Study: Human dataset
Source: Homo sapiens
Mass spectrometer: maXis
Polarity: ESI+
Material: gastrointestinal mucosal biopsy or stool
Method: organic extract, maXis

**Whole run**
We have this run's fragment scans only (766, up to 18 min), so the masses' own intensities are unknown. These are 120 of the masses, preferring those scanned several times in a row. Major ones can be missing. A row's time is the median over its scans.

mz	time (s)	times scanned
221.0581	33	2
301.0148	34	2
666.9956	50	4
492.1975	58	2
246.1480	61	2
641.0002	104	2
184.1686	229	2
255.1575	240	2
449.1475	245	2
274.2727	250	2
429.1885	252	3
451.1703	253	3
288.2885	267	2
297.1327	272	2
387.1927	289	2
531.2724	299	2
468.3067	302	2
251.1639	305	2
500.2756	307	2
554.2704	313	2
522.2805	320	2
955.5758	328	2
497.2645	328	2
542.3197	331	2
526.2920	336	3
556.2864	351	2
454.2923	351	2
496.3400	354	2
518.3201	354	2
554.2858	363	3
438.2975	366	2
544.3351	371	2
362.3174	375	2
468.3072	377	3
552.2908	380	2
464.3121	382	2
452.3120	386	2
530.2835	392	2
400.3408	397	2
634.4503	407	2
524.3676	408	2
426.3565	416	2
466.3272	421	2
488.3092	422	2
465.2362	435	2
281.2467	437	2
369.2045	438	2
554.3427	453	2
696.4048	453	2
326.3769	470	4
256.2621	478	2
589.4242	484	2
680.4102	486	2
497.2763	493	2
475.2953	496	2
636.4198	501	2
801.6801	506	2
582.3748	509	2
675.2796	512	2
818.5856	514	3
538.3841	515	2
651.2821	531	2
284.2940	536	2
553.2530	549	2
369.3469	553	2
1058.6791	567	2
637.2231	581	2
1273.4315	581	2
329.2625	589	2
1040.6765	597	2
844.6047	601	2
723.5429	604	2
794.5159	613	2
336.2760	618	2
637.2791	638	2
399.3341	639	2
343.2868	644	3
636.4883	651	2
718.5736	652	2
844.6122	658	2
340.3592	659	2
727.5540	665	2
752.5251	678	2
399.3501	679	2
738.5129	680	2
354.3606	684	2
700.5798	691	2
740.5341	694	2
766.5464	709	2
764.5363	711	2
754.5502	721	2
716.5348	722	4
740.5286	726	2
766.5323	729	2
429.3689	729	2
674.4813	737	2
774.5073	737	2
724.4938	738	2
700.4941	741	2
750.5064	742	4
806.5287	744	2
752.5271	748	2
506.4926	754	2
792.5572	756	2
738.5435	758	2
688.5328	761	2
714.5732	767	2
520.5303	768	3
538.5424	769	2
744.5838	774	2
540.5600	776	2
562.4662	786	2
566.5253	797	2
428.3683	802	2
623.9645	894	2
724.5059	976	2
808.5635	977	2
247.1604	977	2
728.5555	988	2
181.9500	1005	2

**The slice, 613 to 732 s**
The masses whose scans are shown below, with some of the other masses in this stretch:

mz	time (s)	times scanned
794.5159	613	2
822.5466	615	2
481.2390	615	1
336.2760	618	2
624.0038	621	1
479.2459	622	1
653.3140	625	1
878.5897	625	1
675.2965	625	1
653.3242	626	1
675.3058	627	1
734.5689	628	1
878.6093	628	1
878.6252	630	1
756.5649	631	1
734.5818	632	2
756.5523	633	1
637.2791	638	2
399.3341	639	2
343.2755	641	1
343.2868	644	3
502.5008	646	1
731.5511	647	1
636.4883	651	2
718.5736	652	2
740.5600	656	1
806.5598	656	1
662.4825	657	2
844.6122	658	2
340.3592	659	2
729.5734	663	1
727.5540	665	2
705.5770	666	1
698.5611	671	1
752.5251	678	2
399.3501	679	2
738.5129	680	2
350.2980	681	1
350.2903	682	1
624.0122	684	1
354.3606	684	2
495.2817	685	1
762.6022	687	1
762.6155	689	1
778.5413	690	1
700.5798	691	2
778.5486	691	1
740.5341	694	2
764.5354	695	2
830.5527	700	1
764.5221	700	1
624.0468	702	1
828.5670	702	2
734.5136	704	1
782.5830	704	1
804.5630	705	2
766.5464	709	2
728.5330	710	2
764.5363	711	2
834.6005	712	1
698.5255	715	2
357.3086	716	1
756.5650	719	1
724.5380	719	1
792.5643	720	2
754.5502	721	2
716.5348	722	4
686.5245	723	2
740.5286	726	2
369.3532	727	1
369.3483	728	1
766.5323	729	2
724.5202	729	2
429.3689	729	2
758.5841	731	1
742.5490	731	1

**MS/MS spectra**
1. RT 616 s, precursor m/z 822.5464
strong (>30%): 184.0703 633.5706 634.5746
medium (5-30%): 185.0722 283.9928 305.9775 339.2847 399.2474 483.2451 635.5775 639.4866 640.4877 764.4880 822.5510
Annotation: Ion formula probably C42H81NO12P+.

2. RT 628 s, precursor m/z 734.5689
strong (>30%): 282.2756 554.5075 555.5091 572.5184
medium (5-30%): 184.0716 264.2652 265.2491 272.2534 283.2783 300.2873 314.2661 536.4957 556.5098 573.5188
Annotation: A weak lead: HexCer 34:0;O4, C40H79NO10, [M+H]+. A better scan would help confirm this. Confidence 0.68.
Annotated peaks: 300.2873 C18H38NO2+; 314.2661 C18H36NO3+; 572.5184 C34H70NO5+

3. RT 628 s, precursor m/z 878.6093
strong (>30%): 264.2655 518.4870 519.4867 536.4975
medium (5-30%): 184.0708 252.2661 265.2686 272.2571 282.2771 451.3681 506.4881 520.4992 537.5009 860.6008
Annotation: Ion formula probably C46H88NO14+. A better scan would help confirm this.

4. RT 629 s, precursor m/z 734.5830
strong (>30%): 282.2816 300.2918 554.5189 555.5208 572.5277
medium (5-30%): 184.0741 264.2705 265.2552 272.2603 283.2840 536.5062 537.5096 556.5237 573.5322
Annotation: Precursor loses C6H10O5 to 572.5277, C6H12O6 to 554.5189.

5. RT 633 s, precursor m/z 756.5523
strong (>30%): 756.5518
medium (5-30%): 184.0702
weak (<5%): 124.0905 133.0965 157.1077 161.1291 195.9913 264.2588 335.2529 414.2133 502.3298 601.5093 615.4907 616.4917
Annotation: Comes out with scan 2, and the two masses fit one molecule, C40H79NO10, as [M+H]+ there and [M+Na]+ here. Going by this scan only: Composition C42H79NO8P+; not identified further. A better scan would help confirm this.

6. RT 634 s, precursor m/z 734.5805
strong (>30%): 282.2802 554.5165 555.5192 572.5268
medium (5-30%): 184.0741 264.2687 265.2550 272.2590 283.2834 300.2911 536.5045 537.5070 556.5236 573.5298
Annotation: Ion C40H80NO10+, likely [M+H]+ of C40H79NO10; structure open. Confidence 0.97.
Annotated peaks: 264.2687 C18H34N+; 272.2590 C16H34NO2+; 282.2802 C18H36NO+; 300.2911 C18H38NO2+; 536.5045 C34H66NO3+; 554.5165 C34H68NO4+; 572.5268 C34H70NO5+

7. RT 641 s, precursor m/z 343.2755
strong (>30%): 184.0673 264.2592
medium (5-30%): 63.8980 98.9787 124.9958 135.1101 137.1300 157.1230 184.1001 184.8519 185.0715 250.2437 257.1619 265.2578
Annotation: Not annotated.

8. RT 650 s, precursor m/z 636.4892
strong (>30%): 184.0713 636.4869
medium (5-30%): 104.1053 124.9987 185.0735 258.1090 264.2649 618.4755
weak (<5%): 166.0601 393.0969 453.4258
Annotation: Ion C34H71NO7P+, likely [M+H]+ of C34H70NO7P; structure open. Confidence 0.88. Class: Glycerophospholipids. A better scan would help confirm this.
Annotated peaks: 104.1053 C5H14NO+; 124.9987 C2H6O4P+; 258.1090 C8H21NO6P+; 453.4258 C29H57O3+; 636.4869 C34H71NO7P+ precursor

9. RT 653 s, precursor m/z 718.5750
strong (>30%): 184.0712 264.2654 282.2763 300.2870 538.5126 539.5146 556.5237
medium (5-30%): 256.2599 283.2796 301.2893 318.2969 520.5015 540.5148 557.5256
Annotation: [M+H]+ of PC O-32:1, C40H80NO7P (rule-based lipid annotation).
Annotated peaks: 282.2763 C18H36NO+; 300.2870 C18H38NO2+; 318.2969 C18H40NO3+

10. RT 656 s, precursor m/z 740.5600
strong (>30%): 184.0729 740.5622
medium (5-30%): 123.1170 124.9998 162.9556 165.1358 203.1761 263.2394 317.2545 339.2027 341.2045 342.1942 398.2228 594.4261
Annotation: Appears at about the same time as scan 9, and together they fit one molecule, C40H80NO7P, as [M+H]+ there and [M+Na]+ here. Going by this scan only: Ranked ion formulas (unconfirmed): C40H80NNaO7P+ 0.15. Fragments with one fitting formula: 123.1170 C9H15+.

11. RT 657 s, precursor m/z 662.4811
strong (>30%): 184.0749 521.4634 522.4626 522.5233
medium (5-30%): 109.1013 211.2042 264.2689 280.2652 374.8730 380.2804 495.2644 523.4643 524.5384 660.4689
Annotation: Precursor loses C2H8NO4P to 521.4634. Fragments with one fitting formula: 109.1013 C8H13+.

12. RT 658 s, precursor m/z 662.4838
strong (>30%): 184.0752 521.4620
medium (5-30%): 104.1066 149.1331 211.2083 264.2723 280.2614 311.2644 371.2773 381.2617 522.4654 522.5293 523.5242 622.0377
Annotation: Precursor loses C2H8NO4P to 521.4620. Fragments with one fitting formula: 149.1331 C11H17+, 104.1066 C5H14NO+.

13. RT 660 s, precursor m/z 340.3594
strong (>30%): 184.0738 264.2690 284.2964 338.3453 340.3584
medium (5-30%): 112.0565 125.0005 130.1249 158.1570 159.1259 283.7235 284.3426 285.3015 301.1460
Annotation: Ranked ion formulas (unconfirmed): C22H46NO+ 0.13. Precursor loses C4H8 to 284.2964.

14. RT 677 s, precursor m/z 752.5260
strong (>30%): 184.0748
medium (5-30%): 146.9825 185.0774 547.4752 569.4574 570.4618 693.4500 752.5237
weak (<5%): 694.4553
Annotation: A weak lead: PC 34:5, C42H74NO8P, [M+H]+. Confidence 0.50.
Annotated peaks: 146.9825 C4H4O4P+; 693.4500 C39H66O8P+ (loss of C3H9N); 752.5237 C42H75NO8P+ precursor

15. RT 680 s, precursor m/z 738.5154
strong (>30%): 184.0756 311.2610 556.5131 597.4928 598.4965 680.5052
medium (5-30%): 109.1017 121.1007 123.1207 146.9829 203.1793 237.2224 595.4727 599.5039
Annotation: Precursor loses C2H8NO4P to 597.4928. Fragments with one fitting formula: 121.1007 C9H13+, 109.1017 C8H13+.

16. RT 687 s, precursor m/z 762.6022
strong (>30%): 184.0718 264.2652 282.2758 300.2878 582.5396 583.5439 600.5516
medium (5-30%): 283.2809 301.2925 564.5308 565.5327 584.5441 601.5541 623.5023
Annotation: PC 34:0, C42H84NO8P, [M+H]+; phosphatidylcholine by its class-specific fragments.
Annotated peaks: 300.2878 C18H38NO2+; 564.5308 C36H70NO3+; 565.5327 C40H69O+; 600.5516 C36H74NO5+; 623.5023 C34H72O7P+

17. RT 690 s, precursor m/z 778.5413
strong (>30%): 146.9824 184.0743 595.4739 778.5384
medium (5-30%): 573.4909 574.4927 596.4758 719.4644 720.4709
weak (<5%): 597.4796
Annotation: Ion C44H77NO8P+, likely [M+H]+ of C44H76NO8P; structure open. Confidence 0.97.
Annotated peaks: 146.9824 C4H4O4P+; 719.4644 C41H68O8P+ (loss of C3H9N); 778.5384 C44H77NO8P+ precursor

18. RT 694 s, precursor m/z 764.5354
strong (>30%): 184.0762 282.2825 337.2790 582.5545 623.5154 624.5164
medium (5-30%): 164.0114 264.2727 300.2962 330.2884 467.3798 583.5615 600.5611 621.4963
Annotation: Precursor loses C2H8NO4P to 623.5154.

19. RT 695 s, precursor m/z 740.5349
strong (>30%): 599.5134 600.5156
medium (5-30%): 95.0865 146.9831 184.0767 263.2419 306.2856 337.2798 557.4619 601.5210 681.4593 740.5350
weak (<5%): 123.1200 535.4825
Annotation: Precursor loses C2H8NO4P to 599.5134. Fragments with one fitting formula: 95.0865 C7H11+.

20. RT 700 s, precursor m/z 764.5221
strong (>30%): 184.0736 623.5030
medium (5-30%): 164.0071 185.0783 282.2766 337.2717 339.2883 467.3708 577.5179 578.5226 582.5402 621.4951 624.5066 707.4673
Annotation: Composition C43H75NO8P+; not identified further. Confidence 0.96. Class: Glycerophospholipids.
Annotated peaks: 282.2766 C18H36NO+; 337.2717 C21H37O3+; 339.2883 C21H39O3+; 467.3708 C28H51O5+; 577.5179 C37H69O4+; 623.5030 C41H67O4+; 624.5066 C37H71NO4P+; 707.4673 C40H68O8P+ (loss of C3H7N)

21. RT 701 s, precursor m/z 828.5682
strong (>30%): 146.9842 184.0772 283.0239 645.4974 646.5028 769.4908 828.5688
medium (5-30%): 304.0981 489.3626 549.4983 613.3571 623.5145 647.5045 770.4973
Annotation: Ion formula probably C43H84NNaO10P+. Another ion of the same compound would help confirm this. Confidence 0.60.
Annotated peaks: 146.9842 C4H4O4P+; 489.3626 C25H55NaO5P+; 769.4908 C40H75NaO10P+ (loss of C3H9N); 770.4973 C39H74NNaO10P+ (loss of C4H10); 828.5688 C43H84NNaO10P+ precursor

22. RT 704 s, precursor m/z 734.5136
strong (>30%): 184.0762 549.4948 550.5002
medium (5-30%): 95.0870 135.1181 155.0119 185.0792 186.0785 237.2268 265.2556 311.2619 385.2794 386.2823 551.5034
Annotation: No annotation.

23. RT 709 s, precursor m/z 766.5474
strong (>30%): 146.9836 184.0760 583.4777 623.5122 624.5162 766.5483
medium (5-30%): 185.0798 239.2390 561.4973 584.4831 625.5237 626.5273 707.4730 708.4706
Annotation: Precursor loses C3H9N to 707.4730.

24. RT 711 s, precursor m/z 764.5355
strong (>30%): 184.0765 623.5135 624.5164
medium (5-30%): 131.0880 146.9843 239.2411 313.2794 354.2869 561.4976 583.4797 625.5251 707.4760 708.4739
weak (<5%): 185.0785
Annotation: Ion formula probably C40H79NO10P+. A better scan would help confirm this. Confidence 0.66.
Annotated peaks: 146.9843 C4H4O4P+; 561.4976 C33H70O4P+; 623.5135 C38H72O4P+; 708.4739 C36H71NO10P+ (loss of C4H8)

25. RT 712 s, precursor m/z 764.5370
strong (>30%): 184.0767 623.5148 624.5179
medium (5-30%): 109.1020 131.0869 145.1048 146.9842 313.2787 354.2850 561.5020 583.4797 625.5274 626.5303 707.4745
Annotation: Ion formula probably C40H79NO10P+. A better scan would help confirm this. Confidence 0.73.
Annotated peaks: 109.1020 C8H13+; 146.9842 C4H4O4P+; 623.5148 C38H72O4P+; 624.5179 C37H70NO6+; 625.5274 C38H74O4P+

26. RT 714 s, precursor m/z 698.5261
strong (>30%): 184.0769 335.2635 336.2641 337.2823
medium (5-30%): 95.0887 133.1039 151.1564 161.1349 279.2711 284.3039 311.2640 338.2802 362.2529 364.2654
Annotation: No annotation.

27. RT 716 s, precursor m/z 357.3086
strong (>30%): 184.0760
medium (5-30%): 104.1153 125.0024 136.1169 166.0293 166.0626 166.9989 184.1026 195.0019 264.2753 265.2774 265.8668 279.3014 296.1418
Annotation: Ranked ion formulas (unconfirmed): C20H41N2O3+ 0.15.

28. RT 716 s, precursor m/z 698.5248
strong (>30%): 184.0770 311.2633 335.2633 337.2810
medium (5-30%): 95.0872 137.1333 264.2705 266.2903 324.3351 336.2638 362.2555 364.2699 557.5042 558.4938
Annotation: Precursor loses C2H8NO4P to 557.5042. Fragments with one fitting formula: 137.1333 C10H17+.

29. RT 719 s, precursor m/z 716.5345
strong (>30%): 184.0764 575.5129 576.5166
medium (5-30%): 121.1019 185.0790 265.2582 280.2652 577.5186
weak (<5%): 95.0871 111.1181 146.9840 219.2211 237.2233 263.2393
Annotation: Precursor loses C2H8NO4P to 575.5129. Fragments with one fitting formula: 121.1019 C9H13+.

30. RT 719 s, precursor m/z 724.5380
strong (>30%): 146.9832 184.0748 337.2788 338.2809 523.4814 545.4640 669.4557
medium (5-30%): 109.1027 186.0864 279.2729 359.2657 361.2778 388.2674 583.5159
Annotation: Precursor loses C2H8NO4P to 583.5159.

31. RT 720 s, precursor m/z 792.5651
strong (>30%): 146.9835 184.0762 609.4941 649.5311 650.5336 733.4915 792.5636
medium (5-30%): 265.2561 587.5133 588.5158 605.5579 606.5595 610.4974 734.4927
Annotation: Precursor loses C3H9N to 733.4915.

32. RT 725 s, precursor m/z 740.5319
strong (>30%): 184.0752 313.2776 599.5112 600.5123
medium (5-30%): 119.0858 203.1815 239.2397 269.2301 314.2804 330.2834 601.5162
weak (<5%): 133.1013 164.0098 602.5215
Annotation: Precursor loses C2H8NO4P to 599.5112. Fragments with one fitting formula: 119.0858 C9H11+.

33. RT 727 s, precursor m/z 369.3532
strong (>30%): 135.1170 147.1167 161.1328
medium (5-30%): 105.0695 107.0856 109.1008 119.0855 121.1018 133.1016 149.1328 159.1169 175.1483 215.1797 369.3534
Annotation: Composition C27H45+; not identified further. Confidence 1.00.
Annotated peaks: 105.0695 C8H9+; 107.0856 C8H11+; 109.1008 C8H13+; 119.0855 C9H11+; 121.1018 C9H13+; 133.1016 C10H13+; 135.1170 C10H15+; 147.1167 C11H15+; 149.1328 C11H17+; 159.1169 C12H15+; 161.1328 C12H17+; 175.1483 C13H19+; 215.1797 C16H23+; 369.3534 C27H45+ precursor

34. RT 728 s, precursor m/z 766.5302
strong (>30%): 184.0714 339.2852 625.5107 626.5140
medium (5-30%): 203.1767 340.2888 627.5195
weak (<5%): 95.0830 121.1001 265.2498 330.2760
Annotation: Composition C43H77NO8P+; not identified further. Confidence 0.99.
Annotated peaks: 121.1001 C9H13+; 265.2498 C18H33O+

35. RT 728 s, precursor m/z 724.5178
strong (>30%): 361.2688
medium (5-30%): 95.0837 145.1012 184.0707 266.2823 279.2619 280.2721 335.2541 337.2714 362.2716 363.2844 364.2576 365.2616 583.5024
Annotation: Fragments with one fitting formula: 145.1012 C11H13+.

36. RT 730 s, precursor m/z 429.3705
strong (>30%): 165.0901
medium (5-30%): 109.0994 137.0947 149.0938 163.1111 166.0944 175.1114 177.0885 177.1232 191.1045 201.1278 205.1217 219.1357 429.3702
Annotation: Ion C29H49O2+, likely [M+H]+ of C29H48O2; structure open. Confidence 0.71.
Annotated peaks: 137.0947 C9H13O+; 163.1111 C11H15O+; 165.0901 C10H13O2+; 175.1114 C12H15O+; 191.1045 C12H15O2+; 201.1278 C14H17O+; 205.1217 C13H17O2+; 219.1357 C14H19O2+; 429.3702 C29H49O2+ precursor

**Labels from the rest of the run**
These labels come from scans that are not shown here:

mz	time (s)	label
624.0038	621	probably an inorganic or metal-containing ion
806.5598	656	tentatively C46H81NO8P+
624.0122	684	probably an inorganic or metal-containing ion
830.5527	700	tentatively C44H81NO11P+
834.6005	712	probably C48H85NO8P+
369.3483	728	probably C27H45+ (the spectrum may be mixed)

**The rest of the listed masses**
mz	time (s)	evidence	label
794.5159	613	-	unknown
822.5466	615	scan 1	tentatively C42H81NO12P+
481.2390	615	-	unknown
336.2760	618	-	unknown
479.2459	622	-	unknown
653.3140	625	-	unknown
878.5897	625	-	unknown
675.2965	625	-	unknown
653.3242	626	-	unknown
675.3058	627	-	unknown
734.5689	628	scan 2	tentatively HexCer 34:0;O4, C40H79NO10 [M+H]+
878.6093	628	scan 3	tentatively C46H88NO14+
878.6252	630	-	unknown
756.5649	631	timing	probably [M+Na]+ of the molecule that gives 734.5818 (C40H79NO10)
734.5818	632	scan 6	probably C40H79NO10 [M+H]+
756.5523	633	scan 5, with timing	probably C42H79NO8P+, though it may just be [M+Na]+ of the molecule that gives 734.5689 (tentatively HexCer 34:0;O4)
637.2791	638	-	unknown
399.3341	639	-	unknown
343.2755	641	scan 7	unknown
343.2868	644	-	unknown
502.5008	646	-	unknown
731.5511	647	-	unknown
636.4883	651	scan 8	probably C34H70NO7P [M+H]+
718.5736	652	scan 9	PC O-32:1, C40H80NO7P [M+H]+
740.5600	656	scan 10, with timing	probably [M+Na]+ of the molecule that gives 718.5736 (PC O-32:1)
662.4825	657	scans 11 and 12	unknown
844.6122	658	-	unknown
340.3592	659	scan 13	unknown
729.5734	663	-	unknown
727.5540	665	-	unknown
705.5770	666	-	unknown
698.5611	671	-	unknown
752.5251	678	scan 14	tentatively PC 34:5, C42H74NO8P [M+H]+
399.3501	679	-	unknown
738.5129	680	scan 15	unknown
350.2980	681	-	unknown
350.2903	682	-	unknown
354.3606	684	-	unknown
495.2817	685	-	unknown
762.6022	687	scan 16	PC 34:0, C42H84NO8P [M+H]+
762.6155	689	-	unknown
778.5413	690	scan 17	probably C44H76NO8P [M+H]+
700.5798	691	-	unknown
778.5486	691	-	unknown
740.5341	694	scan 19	unknown
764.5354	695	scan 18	unknown
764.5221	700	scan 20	C43H75NO8P+
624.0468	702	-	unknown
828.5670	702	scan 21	tentatively C43H84NNaO10P+
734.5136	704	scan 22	unknown
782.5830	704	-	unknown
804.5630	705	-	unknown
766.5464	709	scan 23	unknown
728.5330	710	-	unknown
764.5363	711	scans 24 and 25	tentatively C40H79NO10P+
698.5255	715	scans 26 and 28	unknown
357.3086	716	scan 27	unknown
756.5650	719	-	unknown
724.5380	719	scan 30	unknown
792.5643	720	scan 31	unknown
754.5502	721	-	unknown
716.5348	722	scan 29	unknown
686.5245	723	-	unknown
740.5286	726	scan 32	unknown
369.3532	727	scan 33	C27H45+
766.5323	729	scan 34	C43H77NO8P+
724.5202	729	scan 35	unknown
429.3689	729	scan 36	probably C29H48O2 [M+H]+
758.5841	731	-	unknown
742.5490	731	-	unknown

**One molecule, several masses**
- At 632 s, 2 masses probably come from one molecule, C40H79NO10: 734.5818 [M+H]+ and 756.5649 [M+Na]+.
- At 652 s, 2 masses probably come from one molecule, PC O-32:1 (C40H80NO7P): 718.5736 [M+H]+ and 740.5600 [M+Na]+.